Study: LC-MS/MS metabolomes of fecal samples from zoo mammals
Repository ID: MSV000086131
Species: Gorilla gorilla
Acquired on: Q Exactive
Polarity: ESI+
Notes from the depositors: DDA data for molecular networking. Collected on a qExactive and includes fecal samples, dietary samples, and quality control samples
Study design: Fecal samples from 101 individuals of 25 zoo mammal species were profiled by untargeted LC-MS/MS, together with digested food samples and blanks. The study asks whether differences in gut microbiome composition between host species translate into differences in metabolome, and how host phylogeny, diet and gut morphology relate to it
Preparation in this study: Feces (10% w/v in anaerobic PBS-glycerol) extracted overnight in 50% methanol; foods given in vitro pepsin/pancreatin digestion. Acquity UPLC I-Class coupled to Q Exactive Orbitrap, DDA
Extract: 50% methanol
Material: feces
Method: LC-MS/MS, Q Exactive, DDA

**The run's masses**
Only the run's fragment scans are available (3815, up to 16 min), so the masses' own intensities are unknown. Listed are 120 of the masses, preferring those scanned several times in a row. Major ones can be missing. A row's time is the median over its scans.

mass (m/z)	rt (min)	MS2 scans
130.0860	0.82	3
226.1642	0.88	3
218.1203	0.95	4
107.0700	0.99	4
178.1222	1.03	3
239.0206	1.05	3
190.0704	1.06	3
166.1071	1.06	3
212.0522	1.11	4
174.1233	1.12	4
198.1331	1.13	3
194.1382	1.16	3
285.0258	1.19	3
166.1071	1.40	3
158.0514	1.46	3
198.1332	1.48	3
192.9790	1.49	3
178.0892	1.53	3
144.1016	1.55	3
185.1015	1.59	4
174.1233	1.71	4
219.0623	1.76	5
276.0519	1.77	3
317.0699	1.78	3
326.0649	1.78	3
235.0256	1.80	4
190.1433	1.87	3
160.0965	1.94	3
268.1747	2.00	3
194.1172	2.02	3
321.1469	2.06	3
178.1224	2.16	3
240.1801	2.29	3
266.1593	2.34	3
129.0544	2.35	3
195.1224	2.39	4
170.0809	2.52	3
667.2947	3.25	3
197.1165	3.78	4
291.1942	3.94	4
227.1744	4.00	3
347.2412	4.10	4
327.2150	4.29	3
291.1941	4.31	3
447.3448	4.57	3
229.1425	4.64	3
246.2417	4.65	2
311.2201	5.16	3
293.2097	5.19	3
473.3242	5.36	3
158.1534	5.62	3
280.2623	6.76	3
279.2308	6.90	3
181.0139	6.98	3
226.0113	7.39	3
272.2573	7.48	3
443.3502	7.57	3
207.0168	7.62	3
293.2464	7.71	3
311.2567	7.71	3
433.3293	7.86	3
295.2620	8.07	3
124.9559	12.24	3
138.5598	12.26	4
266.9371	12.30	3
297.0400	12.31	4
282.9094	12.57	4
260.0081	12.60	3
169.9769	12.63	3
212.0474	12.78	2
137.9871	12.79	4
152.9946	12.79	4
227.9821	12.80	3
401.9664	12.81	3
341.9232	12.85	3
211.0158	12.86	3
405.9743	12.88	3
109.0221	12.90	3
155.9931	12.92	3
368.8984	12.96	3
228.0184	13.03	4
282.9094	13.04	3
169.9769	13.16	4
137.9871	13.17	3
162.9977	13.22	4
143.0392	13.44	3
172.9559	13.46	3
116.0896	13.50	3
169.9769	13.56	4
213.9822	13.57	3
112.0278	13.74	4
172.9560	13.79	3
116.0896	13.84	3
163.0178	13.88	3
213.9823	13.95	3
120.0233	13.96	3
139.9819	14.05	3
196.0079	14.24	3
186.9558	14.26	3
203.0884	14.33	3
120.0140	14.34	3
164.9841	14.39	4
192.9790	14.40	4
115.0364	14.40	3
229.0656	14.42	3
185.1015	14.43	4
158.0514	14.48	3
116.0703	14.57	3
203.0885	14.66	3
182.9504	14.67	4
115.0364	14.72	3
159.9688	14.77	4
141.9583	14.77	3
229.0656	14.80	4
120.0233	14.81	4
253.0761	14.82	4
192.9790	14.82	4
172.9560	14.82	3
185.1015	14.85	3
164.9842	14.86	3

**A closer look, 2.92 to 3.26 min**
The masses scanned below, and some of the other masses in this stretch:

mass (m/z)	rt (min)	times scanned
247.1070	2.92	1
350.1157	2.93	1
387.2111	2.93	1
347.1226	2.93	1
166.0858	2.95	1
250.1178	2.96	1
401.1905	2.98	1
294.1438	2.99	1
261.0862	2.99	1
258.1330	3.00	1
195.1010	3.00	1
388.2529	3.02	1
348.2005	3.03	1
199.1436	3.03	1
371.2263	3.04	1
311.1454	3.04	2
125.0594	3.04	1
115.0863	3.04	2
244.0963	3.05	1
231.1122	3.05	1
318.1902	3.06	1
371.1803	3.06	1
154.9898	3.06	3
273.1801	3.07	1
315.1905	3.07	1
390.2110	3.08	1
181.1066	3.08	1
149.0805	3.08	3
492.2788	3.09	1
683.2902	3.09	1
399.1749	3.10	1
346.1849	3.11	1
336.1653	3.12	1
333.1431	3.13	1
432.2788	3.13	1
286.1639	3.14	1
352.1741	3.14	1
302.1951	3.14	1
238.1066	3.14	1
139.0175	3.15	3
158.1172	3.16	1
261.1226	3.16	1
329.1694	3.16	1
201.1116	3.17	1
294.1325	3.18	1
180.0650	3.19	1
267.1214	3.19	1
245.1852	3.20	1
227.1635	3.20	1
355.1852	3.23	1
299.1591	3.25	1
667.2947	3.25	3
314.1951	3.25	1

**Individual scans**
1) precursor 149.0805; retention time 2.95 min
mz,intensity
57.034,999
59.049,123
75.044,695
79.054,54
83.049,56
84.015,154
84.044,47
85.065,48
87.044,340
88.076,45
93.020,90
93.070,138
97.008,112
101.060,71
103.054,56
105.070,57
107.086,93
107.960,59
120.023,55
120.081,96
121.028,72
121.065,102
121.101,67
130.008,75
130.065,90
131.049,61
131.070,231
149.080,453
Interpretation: The ion is C6H13O4+.
Peak assignments:
57.034: C3H5O+
59.049: C3H7O+
75.044: C3H7O2+
83.049: C5H7O+
85.065: C5H9O+
87.044: C4H7O2+
101.060: C5H9O2+
131.070: C6H11O3+
149.080: precursor

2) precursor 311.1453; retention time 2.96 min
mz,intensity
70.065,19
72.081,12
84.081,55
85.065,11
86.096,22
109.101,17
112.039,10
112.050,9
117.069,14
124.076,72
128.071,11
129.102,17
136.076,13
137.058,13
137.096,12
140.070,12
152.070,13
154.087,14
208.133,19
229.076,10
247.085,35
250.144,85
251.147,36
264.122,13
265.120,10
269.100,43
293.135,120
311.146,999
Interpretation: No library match. No formula scored well. Losses from the precursor: H2O to 293.135, C3H6 to 269.100. By mass alone: 137.096 C9H13O+, 129.102 C6H13N2O+, 128.071 C6H10NO2+, 117.069 C9H9+, 112.050 C4H6N3O+, 112.039 C5H6NO2+, 109.101 C8H13+, 86.096 C5H12N+, 85.065 C5H9O+, 84.081 C5H10N+, 72.081 C4H10N+, 70.065 C4H8N+.

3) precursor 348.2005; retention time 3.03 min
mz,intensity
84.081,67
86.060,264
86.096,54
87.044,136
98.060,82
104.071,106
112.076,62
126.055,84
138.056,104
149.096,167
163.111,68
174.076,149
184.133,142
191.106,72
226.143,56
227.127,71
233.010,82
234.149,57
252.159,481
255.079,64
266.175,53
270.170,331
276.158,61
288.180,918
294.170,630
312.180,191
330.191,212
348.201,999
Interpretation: Ion formula probably C16H30NO7+.
Peak assignments:
84.081: C5H10N+
86.060: C4H8NO+
86.096: C5H12N+
87.044: C4H7O2+
98.060: C5H8NO+
104.071: C4H10NO2+
112.076: C6H10NO+
126.055: C6H8NO2+
138.056: C7H8NO2+
149.096: C10H13O+
163.111: C11H15O+
174.076: C7H12NO4+
184.133: C10H18NO2+
191.106: C12H15O2+
226.143: C12H20NO3+
227.127: C12H19O4+
234.149: C14H20NO2+
252.159: C14H22NO3+
266.175: C15H24NO3+
270.170: C14H24NO4+
276.158: C16H22NO3+
288.180: C14H26NO5+
294.170: C16H24NO4+
312.180: C16H26NO5+
330.191: C16H28NO6+
348.201: precursor

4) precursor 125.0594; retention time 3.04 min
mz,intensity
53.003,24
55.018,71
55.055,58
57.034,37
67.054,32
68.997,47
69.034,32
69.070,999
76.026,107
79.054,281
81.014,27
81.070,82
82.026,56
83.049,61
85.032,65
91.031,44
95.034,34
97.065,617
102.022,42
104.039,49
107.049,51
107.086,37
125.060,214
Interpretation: The ion is C7H9O2+.
Peak assignments:
55.018: C3H3O+
55.055: C4H7+
68.997: C3HO2+
69.070: C5H9+
79.054: C6H7+
81.070: C6H9+
83.049: C5H7O+
97.065: C6H9O+
107.049: C7H7O+
125.060: precursor

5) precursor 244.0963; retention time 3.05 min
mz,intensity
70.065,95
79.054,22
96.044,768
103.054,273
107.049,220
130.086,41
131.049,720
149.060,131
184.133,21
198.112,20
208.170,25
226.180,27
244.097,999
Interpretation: The ion is C14H14NO3+.
Peak assignments:
70.065: C4H8N+
96.044: C5H6NO+
103.054: C8H7+
107.049: C7H7O+
131.049: C9H7O+
149.060: C9H9O2+
244.097: precursor

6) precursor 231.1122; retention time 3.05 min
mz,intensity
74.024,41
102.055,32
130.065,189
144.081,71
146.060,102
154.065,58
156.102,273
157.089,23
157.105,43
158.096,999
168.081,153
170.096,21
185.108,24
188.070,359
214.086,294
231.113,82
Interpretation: Tetrahydroharman-3-carboxylic acid, C13H14N2O2, [M+H]+, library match (level 2). SMILES CC1NC(C(=O)O)Cc2c1[nH]c1ccccc21.
Peak assignments:
74.024: C2H4NO2+
102.055: C4H8NO2+
130.065: C9H8N+ indolylmethyl (quinolinium)
144.081: C10H10N+
146.060: C9H8NO+
154.065: C11H8N+
158.096: C11H12N+
168.081: C12H10N+
170.096: C12H12N+
185.108: C12H13N2+
188.070: C11H10NO2+
214.086: C13H12NO2+
231.113: precursor

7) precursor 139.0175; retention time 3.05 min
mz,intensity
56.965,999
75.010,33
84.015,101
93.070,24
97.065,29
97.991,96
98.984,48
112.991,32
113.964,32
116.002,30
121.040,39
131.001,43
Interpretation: Reads as calcium adduct ion (CaC4H7N2O+).

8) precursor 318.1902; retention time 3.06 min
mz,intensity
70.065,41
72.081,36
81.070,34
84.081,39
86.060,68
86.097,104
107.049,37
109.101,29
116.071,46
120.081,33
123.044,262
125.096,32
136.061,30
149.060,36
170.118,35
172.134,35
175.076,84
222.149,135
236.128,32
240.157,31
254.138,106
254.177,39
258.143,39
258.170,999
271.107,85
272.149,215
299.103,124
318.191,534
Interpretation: Ion formula probably C15H28NO6+.
Peak assignments:
70.065: C4H8N+
86.060: C4H8NO+
86.097: C5H12N+
116.071: C5H10NO2+
123.044: C7H7O2+
222.149: C13H20NO2+
254.138: C13H20NO4+
258.170: C13H24NO4+
272.149: C13H22NO5+
318.191: precursor

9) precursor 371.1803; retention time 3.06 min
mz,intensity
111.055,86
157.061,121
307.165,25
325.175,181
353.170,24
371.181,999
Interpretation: Ion formula probably C17H27N2O7+.
Peak assignments:
111.055: C5H7N2O+
157.061: C6H9N2O3+
307.165: C16H23N2O4+
325.175: C16H25N2O5+
353.170: C17H25N2O6+
371.181: precursor

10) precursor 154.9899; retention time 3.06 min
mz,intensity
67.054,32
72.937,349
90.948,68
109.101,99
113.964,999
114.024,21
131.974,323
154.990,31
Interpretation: Reads as inorganic or metal-containing ion.

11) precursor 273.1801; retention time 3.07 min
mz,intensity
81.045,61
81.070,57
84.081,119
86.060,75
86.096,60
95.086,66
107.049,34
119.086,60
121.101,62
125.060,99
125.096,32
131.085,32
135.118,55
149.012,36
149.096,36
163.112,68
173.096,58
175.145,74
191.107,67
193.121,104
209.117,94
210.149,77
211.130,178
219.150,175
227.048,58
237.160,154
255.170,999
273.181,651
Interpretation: Ion formula probably C13H25N2O4+.
Peak assignments:
81.045: C4H5N2+
81.070: C6H9+
84.081: C5H10N+
86.060: C4H8NO+
86.096: C5H12N+
95.086: C7H11+
119.086: C9H11+
121.101: C9H13+
125.060: C7H9O2+
135.118: C10H15+
163.112: C11H15O+
173.096: C12H13O+
175.145: C8H19N2O2+
191.107: C12H15O2+
209.117: C12H17O3+
210.149: C12H20NO2+
237.160: C13H21N2O2+
255.170: C13H23N2O3+
273.181: precursor

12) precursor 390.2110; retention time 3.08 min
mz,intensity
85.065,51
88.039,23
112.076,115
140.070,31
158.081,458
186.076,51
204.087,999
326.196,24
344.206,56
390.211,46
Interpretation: The ion is C18H32NO8+.
Peak assignments:
85.065: C5H9O+
112.076: C6H10NO+
158.081: C7H12NO3+
186.076: C8H12NO4+
204.087: C8H14NO5+
344.206: C17H30NO6+
390.211: precursor

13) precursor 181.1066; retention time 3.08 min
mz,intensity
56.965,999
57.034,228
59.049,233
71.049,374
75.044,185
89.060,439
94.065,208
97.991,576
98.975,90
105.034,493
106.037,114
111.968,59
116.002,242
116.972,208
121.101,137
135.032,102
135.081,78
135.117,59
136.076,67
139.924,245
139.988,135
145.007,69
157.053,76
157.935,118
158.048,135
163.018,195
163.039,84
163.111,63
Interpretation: Ion C7H17O5+, likely [M+H]+ of C7H16O5; structure open. Much of the strong signal is not assigned to this ion.

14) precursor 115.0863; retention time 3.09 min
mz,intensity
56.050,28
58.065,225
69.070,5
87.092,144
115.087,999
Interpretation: [M+H]+ of C5H10N2O; best candidate, uncertain: 1,3-Dimethyl-2-imidazolidinone, CN1CCN(C)C1=O.
Chance of each structure for C5H10N2O [M+H]+:
1,3-Dimethyl-2-imidazolidinone, CN1CCN(C)C1=O, p=0.68
1-methylpiperazin-2-one, CN1CCNCC1=O, p=0.07
other, p=0.25
Peak assignments:
56.050: C3H6N+
58.065: C3H8N+
87.092: C4H11N2+
115.087: precursor

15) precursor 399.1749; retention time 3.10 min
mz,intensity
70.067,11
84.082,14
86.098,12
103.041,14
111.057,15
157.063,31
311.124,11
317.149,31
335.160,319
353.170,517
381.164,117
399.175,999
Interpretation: Ion C18H27N2O8+; neutral C18H26N2O8, RDBE 7; structure open.
Peak assignments:
317.149: C17H21N2O4+
335.160: C17H23N2O5+
353.170: C17H25N2O6+
381.164: C18H25N2O7+
399.175: precursor

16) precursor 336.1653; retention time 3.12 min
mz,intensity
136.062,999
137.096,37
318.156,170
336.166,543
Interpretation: Ion formula probably C15H22N5O4+.
Peak assignments:
136.062: C5H6N5+
318.156: C15H20N5O3+
336.166: precursor

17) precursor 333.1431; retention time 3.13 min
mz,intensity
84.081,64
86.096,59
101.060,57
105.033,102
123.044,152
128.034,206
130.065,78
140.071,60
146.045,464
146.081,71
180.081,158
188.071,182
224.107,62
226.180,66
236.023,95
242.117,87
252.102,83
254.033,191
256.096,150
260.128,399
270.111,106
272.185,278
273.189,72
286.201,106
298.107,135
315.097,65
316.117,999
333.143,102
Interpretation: Ion C17H21N2O5+, likely [M+H]+ of C17H20N2O5; structure open.
Peak assignments:
84.081: C5H10N+
86.096: C5H12N+
101.060: C5H9O2+
105.033: C7H5O+
123.044: C7H7O2+
128.034: C5H6NO3+
130.065: C9H8N+
140.071: C7H10NO2+
146.045: C5H8NO4+
146.081: C6H12NO3+
180.081: C13H10N+
188.071: C11H10NO2+
224.107: C15H14NO+
242.117: C15H16NO2+
252.102: C16H14NO2+
256.096: C15H14NO3+
260.128: C15H18NO3+
298.107: C17H16NO4+
316.117: C17H18NO5+
333.143: precursor

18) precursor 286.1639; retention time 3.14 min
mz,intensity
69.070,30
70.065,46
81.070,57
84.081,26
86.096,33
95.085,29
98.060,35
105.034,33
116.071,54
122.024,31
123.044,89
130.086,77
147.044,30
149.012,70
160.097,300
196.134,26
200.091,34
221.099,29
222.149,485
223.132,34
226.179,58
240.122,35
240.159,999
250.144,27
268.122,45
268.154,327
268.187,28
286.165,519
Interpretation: Ion C14H24NO5+, likely [M+H]+ of C14H23NO5; structure open.
Peak assignments:
70.065: C4H8N+
81.070: C6H9+
116.071: C5H10NO2+
123.044: C7H7O2+
130.086: C6H12NO2+
160.097: C7H14NO3+
222.149: C13H20NO2+
240.159: C13H22NO3+
268.154: C14H22NO4+
286.165: precursor

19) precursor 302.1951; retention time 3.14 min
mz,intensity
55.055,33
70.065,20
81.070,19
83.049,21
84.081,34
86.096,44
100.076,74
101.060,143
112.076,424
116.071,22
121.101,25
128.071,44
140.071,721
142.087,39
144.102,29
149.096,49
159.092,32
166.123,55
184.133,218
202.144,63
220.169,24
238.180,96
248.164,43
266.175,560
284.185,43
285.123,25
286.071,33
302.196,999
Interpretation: Ion C15H28NO5+, likely [M+H]+ of C15H27NO5; structure open.
Peak assignments:
55.055: C4H7+
84.081: C5H10N+
86.096: C5H12N+
100.076: C5H10NO+
101.060: C5H9O2+
112.076: C6H10NO+
128.071: C6H10NO2+
140.071: C7H10NO2+
142.087: C7H12NO2+
149.096: C10H13O+
166.123: C10H16NO+
184.133: C10H18NO2+
202.144: C10H20NO3+
238.180: C14H24NO2+
248.164: C15H22NO2+
266.175: C15H24NO3+
284.185: C15H26NO4+
302.196: precursor

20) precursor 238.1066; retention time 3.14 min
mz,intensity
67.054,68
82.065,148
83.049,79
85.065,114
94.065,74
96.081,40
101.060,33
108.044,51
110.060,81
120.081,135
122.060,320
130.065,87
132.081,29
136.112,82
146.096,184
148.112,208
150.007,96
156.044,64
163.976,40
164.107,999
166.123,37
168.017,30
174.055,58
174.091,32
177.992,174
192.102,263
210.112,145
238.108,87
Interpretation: The ion is C12H16NO4+.
Chance of each structure for C12H15NO4 [M+H]+:
Cc1ccc(C=O)n1CCCCC(=O)C(=O)O (in silico), p=0.09
CC1OC(=O)C(n2c(C=O)ccc2CO)C1C, p=0.03
other, p=0.88
Peak assignments:
67.054: C5H7+
82.065: C5H8N+
83.049: C5H7O+
85.065: C5H9O+
94.065: C6H8N+
108.044: C6H6NO+
110.060: C6H8NO+
120.081: C8H10N+
122.060: C7H8NO+
130.065: C9H8N+
136.112: C9H14N+
146.096: C10H12N+
148.112: C10H14N+
156.044: C10H6NO+
164.107: C10H14NO+
174.055: C10H8NO2+
192.102: C11H14NO2+
210.112: C11H16NO3+
238.108: precursor

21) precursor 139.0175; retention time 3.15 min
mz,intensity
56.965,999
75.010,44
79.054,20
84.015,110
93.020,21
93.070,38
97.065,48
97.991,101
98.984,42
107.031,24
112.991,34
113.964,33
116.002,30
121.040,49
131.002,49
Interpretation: Reads as calcium adduct ion (CaC4H7N2O+).

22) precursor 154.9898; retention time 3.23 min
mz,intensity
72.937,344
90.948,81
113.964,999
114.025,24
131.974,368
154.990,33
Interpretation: Reads as inorganic or metal-containing ion.

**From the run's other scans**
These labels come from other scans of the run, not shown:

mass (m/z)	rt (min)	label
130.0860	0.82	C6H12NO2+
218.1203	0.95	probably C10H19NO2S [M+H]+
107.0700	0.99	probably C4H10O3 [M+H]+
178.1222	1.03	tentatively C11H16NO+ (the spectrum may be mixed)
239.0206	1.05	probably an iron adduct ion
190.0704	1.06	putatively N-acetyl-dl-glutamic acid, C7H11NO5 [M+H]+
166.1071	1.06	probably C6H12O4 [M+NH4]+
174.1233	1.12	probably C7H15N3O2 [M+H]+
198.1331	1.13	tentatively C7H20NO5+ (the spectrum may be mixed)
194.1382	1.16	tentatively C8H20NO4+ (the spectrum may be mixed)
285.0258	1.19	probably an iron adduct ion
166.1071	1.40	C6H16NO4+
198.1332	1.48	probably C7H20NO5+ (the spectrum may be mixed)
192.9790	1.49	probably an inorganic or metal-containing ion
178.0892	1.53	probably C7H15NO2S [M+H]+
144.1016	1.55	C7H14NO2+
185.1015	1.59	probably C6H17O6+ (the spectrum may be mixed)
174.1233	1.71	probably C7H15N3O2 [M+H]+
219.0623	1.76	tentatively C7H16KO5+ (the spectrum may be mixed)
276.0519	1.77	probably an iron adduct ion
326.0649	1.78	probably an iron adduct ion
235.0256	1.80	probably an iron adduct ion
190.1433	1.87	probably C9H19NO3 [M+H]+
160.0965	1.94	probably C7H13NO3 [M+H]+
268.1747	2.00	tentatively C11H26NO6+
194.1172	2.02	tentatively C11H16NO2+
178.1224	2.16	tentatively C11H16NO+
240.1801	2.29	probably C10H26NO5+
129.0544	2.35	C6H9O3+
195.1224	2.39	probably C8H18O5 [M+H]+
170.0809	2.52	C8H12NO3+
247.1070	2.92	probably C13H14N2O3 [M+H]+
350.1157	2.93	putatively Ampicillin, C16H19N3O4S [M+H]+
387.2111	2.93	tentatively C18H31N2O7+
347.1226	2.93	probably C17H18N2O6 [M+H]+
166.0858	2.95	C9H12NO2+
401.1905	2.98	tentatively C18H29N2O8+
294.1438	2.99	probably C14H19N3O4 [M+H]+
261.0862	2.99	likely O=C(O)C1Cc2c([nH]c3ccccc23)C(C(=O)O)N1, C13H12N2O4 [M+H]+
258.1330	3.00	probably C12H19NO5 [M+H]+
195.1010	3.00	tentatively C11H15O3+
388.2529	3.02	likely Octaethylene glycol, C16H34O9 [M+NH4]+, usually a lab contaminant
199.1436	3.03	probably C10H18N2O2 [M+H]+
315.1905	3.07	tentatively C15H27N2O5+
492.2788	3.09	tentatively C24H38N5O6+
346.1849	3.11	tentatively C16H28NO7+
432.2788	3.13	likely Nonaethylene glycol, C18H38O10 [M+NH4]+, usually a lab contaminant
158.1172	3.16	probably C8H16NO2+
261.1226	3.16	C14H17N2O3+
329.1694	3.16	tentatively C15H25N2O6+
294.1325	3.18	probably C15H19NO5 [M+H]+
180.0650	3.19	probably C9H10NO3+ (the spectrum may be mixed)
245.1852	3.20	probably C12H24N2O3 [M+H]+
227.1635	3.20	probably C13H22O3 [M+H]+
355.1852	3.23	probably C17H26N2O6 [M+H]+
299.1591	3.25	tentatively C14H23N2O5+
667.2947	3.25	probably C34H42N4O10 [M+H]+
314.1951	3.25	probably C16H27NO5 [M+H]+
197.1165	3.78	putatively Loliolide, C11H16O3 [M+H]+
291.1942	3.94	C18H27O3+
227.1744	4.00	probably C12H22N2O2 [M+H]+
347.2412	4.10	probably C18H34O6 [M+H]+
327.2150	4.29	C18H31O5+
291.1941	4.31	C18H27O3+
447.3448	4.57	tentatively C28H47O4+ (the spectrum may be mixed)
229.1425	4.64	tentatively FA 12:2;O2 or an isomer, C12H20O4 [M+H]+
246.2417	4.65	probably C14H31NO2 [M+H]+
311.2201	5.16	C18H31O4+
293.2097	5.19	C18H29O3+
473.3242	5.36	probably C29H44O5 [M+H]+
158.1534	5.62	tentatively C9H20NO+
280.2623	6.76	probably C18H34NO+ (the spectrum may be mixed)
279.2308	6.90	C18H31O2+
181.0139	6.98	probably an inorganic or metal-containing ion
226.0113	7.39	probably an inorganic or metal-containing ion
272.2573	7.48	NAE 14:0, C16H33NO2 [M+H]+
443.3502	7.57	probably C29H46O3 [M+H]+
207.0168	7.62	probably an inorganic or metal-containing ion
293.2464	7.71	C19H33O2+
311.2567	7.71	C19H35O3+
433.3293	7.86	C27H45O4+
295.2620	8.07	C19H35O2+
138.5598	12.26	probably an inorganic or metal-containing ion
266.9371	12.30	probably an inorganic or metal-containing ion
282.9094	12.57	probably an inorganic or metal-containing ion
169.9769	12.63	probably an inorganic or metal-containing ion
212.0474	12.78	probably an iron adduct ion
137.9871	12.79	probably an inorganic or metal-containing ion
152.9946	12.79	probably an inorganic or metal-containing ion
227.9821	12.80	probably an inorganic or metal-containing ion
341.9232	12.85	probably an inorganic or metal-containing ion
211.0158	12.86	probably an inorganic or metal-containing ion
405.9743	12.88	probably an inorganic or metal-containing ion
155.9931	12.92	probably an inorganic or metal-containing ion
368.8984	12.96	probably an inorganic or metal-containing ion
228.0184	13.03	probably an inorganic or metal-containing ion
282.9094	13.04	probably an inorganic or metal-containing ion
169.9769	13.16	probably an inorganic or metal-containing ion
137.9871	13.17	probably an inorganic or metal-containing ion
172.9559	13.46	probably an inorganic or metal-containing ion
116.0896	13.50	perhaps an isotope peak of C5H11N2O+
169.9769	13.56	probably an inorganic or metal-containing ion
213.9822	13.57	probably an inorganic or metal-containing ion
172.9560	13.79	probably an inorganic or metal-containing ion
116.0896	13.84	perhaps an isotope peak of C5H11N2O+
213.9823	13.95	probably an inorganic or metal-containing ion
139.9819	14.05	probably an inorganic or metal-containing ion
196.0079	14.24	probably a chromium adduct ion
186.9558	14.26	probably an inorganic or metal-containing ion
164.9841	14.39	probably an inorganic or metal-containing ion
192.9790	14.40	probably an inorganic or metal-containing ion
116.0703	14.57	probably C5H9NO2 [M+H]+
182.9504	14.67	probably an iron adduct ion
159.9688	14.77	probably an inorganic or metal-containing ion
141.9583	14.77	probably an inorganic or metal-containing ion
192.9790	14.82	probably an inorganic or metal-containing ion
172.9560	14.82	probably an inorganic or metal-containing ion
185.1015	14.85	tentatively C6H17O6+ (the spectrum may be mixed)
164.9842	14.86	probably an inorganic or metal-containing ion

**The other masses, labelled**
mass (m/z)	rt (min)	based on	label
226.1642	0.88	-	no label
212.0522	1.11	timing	probably [M+Na]+ of the molecule that gives 190.0704 (putatively N-acetyl-dl-glutamic acid)
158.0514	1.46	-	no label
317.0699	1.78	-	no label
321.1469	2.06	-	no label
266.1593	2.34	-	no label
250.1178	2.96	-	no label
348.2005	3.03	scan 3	tentatively C16H30NO7+
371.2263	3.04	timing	probably [M+H]+ of the molecule that gives 388.2529 (likely Octaethylene glycol), usually a lab contaminant
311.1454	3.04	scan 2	no label
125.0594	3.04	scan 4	C7H9O2+
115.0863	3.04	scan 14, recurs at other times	tentatively 1,3-Dimethyl-2-imidazolidinone, C5H10N2O [M+H]+ (perhaps background, or a peak's tail)
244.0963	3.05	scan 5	C14H14NO3+
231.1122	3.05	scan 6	putatively Tetrahydroharman-3-carboxylic acid, C13H14N2O2 [M+H]+
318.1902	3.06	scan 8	tentatively C15H28NO6+
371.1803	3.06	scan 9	tentatively C17H27N2O7+
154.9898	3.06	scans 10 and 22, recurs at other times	probably an inorganic or metal-containing ion (perhaps background, or a peak's tail)
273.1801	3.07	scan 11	tentatively C13H25N2O4+
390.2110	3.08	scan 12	C18H32NO8+
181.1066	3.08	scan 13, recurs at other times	probably C7H16O5 [M+H]+ (the spectrum may be mixed) (perhaps background, or a peak's tail)
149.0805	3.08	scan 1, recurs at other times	C6H13O4+ (perhaps background, or a peak's tail)
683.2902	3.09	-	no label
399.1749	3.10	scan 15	C18H27N2O8+
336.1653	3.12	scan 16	tentatively C15H22N5O4+
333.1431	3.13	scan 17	probably C17H20N2O5 [M+H]+
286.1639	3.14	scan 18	probably C14H23NO5 [M+H]+
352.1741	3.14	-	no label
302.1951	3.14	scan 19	probably C15H27NO5 [M+H]+
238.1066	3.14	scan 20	C12H16NO4+
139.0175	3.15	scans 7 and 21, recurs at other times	probably a calcium adduct ion (perhaps background, or a peak's tail)
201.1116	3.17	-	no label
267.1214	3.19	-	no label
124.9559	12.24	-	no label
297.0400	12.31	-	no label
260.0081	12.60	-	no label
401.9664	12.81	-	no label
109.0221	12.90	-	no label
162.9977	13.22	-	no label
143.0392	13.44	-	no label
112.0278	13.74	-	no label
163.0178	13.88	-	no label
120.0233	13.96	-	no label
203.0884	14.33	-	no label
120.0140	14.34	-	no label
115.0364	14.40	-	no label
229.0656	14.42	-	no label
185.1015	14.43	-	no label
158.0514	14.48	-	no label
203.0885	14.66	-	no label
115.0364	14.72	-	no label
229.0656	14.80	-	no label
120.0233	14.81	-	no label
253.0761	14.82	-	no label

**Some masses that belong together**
- At 1.06 min, 2 masses probably come from one molecule, putatively N-acetyl-dl-glutamic acid (C7H11NO5): 190.0704 [M+H]+ and 212.0522 [M+Na]+.
- At 3.02 min, 2 masses probably come from one molecule, likely Octaethylene glycol (C16H34O9), usually a lab contaminant: 388.2529 [M+NH4]+ and 371.2263 [M+H]+.